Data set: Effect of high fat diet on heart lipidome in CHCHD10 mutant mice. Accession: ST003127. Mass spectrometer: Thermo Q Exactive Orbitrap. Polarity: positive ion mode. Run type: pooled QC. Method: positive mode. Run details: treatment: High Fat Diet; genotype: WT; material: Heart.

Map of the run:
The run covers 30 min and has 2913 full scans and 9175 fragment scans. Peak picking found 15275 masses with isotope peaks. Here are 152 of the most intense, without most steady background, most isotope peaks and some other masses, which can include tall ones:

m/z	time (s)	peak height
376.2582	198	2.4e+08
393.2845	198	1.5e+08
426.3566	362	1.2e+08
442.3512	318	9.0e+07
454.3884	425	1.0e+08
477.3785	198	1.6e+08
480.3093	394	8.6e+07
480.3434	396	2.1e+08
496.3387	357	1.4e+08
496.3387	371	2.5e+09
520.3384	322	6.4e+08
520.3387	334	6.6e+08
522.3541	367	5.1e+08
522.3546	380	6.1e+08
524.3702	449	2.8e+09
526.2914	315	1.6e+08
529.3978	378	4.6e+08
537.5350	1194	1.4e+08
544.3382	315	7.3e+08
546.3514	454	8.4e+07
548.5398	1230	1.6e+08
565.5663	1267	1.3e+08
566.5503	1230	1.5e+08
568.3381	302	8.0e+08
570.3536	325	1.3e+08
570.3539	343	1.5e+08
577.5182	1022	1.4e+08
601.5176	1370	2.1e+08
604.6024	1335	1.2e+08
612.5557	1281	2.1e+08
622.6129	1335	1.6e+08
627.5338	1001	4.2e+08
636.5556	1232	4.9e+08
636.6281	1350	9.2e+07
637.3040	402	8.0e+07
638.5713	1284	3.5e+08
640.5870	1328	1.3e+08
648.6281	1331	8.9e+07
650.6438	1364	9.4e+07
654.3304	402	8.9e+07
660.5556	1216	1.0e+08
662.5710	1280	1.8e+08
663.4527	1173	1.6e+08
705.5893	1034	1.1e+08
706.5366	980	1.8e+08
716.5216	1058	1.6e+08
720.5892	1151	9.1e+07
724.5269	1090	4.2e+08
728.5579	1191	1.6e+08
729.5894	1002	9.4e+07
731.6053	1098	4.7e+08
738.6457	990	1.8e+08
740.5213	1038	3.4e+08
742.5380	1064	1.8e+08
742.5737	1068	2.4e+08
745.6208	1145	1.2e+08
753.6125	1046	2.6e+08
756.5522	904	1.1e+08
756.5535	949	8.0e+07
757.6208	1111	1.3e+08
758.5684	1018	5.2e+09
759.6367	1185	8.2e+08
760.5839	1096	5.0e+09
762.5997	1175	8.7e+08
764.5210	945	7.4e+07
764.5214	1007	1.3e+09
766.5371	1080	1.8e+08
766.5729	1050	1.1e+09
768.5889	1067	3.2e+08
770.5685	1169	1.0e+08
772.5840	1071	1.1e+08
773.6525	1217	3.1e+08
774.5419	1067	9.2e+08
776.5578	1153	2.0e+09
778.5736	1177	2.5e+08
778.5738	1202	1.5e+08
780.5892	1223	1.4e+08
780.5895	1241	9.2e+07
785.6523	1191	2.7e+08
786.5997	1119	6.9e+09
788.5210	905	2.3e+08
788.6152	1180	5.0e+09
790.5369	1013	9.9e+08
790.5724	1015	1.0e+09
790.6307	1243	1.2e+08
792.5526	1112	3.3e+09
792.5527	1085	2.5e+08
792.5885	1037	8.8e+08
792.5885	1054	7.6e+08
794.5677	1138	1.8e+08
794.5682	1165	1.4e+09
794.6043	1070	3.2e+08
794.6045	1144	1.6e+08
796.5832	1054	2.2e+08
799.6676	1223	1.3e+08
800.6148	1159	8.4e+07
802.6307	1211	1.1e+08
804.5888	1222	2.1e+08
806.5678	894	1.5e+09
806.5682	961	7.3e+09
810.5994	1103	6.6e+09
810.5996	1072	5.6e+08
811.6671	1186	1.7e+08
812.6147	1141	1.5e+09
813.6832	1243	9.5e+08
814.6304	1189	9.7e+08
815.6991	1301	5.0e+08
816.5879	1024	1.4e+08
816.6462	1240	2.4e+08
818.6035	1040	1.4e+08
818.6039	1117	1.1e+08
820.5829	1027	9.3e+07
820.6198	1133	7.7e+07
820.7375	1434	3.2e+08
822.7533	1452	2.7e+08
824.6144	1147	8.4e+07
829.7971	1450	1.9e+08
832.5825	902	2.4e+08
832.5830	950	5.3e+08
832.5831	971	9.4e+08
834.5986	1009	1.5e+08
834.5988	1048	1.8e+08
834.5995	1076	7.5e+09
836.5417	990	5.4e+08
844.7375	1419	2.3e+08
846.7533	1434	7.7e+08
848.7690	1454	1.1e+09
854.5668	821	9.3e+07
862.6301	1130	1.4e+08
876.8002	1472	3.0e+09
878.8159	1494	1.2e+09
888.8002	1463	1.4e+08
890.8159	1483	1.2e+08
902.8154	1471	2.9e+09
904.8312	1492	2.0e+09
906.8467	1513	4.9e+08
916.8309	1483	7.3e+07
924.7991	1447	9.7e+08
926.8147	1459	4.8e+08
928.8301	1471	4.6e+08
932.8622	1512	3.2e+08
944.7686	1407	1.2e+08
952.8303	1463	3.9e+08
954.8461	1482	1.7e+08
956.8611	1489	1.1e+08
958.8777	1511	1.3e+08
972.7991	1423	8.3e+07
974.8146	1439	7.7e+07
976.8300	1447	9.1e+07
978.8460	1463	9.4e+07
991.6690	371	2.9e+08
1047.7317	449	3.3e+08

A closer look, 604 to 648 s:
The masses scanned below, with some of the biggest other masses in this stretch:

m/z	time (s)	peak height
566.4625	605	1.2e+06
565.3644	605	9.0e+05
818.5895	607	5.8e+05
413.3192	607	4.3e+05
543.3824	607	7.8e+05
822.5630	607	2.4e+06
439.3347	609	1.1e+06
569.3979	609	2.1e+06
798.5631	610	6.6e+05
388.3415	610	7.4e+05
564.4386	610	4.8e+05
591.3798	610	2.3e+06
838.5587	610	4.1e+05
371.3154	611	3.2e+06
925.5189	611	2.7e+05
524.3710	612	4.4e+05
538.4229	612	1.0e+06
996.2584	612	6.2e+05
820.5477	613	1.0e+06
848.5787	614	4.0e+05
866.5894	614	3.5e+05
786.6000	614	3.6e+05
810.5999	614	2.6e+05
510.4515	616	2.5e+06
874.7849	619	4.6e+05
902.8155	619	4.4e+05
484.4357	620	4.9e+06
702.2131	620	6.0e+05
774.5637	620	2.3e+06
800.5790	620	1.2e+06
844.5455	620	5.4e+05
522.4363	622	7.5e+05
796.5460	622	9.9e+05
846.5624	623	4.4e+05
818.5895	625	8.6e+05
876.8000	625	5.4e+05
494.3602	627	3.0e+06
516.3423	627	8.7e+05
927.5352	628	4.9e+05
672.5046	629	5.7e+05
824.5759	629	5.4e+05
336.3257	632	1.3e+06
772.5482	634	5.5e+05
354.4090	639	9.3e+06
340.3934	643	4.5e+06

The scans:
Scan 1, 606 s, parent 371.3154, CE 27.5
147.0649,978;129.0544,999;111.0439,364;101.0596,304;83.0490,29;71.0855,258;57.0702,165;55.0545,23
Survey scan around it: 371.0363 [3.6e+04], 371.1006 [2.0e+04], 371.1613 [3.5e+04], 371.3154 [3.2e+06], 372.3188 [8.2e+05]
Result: Level 2: Di(2-ethylhexyl) adipate | C22H42O4 | [M+H]+ | CCCCC(CC)COC(=O)CCCCC(=O)OCC(CC)CCCC.
Fragment ions: 147.0649 C6H11O4+; 129.0544 C6H9O3+; 111.0439 C6H7O2+; 101.0596 C5H9O2+; 71.0855 C5H11+; 57.0702 C4H9+ (piece *CCCC); 55.0545 C4H7+

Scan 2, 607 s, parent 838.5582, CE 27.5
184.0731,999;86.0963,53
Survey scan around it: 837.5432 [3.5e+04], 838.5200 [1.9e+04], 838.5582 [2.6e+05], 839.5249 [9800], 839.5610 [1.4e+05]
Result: [M]+ of C46H81NO10P; a weak lead is PC(MonoMe(11,3)/MonoMe(11,3)), CCCc1cc(C)c(CCCCCCCCCCC(=O)OCC(COP(=O)(O)OCC[N+](C)(C)C)OC(=O)CCCCCCCCCCc2oc(CCC)cc2C)o1 or something close to it.
Fragment ions: 86.0963 C5H12N+

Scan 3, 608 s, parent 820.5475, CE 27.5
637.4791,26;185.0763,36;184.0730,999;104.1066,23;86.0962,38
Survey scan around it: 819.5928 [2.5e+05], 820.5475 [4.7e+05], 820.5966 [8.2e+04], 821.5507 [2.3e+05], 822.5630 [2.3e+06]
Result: Likely the lipid PC 38:7;O (C46H78NO9P, [M+H]+).

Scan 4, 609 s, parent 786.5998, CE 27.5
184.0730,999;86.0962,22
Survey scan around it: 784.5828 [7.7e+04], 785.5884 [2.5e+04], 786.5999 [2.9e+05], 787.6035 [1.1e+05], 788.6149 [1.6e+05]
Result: Lipid: PC 36:2 (C44H84NO8P, [M+H]+). Only the total of carbons and double bonds is known.

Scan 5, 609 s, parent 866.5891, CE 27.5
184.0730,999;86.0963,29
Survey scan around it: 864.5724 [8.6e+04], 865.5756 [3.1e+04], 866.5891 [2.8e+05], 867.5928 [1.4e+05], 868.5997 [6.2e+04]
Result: Ion C48H85NO10P+, likely [M+H]+ of C48H84NO10P; structure open.

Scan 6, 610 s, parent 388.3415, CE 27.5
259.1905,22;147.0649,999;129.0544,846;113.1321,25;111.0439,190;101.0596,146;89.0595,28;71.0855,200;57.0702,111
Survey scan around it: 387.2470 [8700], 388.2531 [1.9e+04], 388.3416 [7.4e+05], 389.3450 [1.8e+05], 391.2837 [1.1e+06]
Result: The ion is C22H46NO4+.
Fragment ions: 147.0649 C6H11O4+; 129.0544 C6H9O3+; 111.0439 C6H7O2+; 101.0596 C5H9O2+; 71.0855 C5H11+; 57.0702 C4H9+

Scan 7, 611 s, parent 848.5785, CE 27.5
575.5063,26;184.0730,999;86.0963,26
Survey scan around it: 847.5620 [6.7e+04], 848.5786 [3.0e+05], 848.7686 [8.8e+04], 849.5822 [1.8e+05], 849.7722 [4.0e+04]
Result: Ion C48H83NO9P+, likely [M+H]+ of C48H82NO9P; structure open.

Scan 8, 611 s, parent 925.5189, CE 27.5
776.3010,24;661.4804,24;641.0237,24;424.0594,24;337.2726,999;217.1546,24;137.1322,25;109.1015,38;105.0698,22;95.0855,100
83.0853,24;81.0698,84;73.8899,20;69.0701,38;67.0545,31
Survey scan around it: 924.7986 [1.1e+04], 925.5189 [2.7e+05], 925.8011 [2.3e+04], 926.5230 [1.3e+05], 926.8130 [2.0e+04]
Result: [M+H]+ of C45H82O15P2; probably DLCL 36:4, CCCCCC=CC=CCCCCCCCCC(=O)OCC(O)COP(=O)(O)OCC(O)COP(=O)(O)OCC(O)COC(=O)CCCCCCCCC=CC=CCCCCC or a near isomer.
Fragment ions: 337.2726 C21H37O3+; 95.0855 C7H11+; 81.0698 C6H9+
Chance of each structure for C45H82O15P2 [M+H]+: DLCL 36:4, CCCCCC=CC=CCCCCCCCCC(=O)OCC(O)COP(=O)(O)OCC(O)COP(=O)(O)OCC(O)COC(=O)CCCCCCCCC=CC=CCCCCC, p=0.38; none of these, p=0.62

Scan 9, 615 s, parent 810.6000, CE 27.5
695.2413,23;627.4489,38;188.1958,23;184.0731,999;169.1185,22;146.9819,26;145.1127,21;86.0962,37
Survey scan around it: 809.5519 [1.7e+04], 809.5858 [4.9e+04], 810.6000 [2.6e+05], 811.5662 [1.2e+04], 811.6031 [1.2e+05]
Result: Ion C46H85NO8P+, likely [M+H]+ of C46H84NO8P; structure open. Likely class: Glycerophospholipids.

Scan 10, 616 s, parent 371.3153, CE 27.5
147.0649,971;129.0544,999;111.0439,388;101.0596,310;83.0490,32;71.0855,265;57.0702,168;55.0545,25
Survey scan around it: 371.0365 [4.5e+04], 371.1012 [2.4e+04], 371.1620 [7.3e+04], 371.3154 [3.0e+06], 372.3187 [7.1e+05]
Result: Di(2-ethylhexyl) adipate, C22H42O4, [M+H]+, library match (level 2). SMILES CCCCC(CC)COC(=O)CCCCC(=O)OCC(CC)CCCC.
Fragment ions: 147.0649 C6H11O4+; 129.0544 C6H9O3+; 111.0439 C6H7O2+; 101.0596 C5H9O2+; 71.0855 C5H11+; 57.0702 C4H9+ (piece *CCCC); 55.0545 C4H7+

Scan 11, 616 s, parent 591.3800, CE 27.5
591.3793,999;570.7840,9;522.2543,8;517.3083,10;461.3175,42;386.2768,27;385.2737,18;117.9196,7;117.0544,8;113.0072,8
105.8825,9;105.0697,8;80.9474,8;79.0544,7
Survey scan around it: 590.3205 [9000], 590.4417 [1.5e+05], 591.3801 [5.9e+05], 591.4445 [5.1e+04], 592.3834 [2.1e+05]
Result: Small ions: 117.0544 C5H9O3+, 105.0697 C8H9+, 79.0544 C6H7+. No formula scored well. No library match.

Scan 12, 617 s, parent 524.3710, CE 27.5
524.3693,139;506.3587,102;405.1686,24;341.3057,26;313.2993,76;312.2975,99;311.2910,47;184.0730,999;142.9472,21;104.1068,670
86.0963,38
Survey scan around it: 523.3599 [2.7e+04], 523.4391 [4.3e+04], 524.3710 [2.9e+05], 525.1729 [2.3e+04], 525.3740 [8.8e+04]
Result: Level 3: LPC 18:0 | C26H54NO7P | [M+H]+.
Fragment ions: 524.3693 C26H55NO7P+ precursor; 506.3587 C26H53NO6P+ (loss of H2O); 104.1068 C5H14NO+

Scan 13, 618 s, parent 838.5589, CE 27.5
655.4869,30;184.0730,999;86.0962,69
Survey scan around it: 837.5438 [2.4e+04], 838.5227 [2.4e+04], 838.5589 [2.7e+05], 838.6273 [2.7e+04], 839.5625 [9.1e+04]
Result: The ion is C46H81NO10P+.
Fragment ions: 86.0962 C5H12N+

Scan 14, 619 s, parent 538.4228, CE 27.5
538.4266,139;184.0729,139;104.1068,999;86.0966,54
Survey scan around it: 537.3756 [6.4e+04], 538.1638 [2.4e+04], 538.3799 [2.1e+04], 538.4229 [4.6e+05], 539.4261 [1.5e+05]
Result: Ion C28H61NO6P+, likely [M+H]+ of C28H60NO6P; structure open.
Fragment ions: 538.4266 C28H61NO6P+ precursor; 104.1068 C5H14NO+; 86.0966 C5H12N+

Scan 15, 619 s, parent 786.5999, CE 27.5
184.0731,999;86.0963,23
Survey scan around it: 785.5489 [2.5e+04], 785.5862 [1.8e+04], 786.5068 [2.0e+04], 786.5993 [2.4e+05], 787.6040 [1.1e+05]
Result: Fragments are those of a phosphatidylcholine. Mass fits PC 36:2, C44H84NO8P, as [M+H]+. Only the total of carbons and double bonds is known.

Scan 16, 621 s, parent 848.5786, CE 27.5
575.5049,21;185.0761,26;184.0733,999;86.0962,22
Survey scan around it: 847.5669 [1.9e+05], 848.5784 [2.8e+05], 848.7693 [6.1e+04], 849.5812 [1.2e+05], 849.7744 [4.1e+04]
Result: Ion C48H83NO9P+, likely [M+H]+ of C48H82NO9P; structure open.

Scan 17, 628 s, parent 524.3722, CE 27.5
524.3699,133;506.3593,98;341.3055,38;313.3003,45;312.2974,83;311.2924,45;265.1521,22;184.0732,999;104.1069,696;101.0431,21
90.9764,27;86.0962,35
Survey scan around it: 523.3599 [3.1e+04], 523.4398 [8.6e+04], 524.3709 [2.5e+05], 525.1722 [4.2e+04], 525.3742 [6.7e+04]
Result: Level 3: LPC 18:0 | C26H54NO7P | [M+H]+.
Fragment ions: 524.3699 C26H55NO7P+ precursor; 506.3593 C26H53NO6P+ (loss of H2O); 104.1069 C5H14NO+

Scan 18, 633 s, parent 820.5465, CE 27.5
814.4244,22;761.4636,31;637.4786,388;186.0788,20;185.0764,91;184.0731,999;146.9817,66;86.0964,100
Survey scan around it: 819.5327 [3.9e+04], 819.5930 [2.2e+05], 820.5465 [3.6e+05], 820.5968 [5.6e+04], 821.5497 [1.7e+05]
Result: The ion is C44H80NNaO9P+. Likely class: Glycerophospholipids. Another ion of the same compound would help confirm this.
Fragment ions: 146.9817 C2H5NaO4P+; 86.0964 C5H12N+

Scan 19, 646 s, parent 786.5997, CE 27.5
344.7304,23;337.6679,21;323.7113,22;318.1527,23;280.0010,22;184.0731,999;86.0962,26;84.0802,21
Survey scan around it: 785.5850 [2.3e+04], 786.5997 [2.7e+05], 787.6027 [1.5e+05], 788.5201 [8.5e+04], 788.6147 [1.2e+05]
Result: phosphatidylcholine; PC 36:2; C44H84NO8P; [M+H]+.

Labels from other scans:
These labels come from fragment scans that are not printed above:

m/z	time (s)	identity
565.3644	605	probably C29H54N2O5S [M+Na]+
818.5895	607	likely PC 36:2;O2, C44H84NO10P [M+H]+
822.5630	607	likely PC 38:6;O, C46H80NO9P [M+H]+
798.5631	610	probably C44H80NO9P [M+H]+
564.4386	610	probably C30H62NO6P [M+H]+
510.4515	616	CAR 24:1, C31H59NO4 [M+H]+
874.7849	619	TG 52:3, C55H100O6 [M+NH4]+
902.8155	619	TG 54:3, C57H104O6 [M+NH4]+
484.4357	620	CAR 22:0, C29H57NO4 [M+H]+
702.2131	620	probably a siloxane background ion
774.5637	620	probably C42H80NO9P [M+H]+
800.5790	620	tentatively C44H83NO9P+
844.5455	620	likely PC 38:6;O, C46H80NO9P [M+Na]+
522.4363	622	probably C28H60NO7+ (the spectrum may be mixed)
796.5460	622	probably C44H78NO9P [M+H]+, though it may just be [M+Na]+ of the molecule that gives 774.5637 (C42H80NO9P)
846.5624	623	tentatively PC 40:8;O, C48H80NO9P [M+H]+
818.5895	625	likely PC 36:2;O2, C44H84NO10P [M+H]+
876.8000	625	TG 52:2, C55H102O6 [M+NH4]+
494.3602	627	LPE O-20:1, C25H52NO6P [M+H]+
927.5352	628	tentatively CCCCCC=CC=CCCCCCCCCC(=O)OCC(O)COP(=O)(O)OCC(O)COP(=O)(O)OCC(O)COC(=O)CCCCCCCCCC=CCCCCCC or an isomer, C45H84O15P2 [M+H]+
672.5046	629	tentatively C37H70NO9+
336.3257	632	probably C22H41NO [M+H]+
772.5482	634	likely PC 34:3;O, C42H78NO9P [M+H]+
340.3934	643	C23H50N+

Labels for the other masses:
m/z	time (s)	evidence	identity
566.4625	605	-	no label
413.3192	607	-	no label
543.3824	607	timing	probably [M+H]+ of the molecule that gives 565.3644 (C29H54N2O5S)
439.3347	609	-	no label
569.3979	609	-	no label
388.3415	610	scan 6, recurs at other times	C22H46NO4+ (perhaps background, or a peak's tail)
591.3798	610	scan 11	no label
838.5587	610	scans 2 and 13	tentatively PC(MonoMe(11,3)/MonoMe(11,3)) or an isomer, C46H81NO10P [M]+
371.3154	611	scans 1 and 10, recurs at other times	putatively Di(2-ethylhexyl) adipate, C22H42O4 [M+H]+, usually a lab contaminant (perhaps background, or a peak's tail)
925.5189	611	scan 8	likely DLCL 36:4 or an isomer, C45H82O15P2 [M+H]+
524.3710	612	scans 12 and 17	LPC 18:0, C26H54NO7P [M+H]+
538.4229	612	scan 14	probably C28H60NO6P [M+H]+
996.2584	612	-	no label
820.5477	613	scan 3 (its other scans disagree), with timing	likely PC 38:7;O, C46H78NO9P [M+H]+, though it may just be [M+Na]+ of the molecule that gives 798.5631 (C44H80NO9P)
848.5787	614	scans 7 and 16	probably C48H82NO9P [M+H]+
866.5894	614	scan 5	probably C48H84NO10P [M+H]+
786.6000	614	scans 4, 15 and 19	PC 36:2, C44H84NO8P [M+H]+
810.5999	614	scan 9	probably C46H84NO8P [M+H]+
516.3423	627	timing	probably [M+Na]+ of the molecule that gives 494.3602 (LPE O-20:1)
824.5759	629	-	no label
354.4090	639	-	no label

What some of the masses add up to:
- At 605 s, 2 masses probably come from one molecule, C29H54N2O5S: 565.3644 [M+Na]+ and 543.3824 [M+H]+.
- At 627 s, 2 masses probably come from one molecule, LPE O-20:1 (C25H52NO6P): 494.3602 [M+H]+ and 516.3423 [M+Na]+.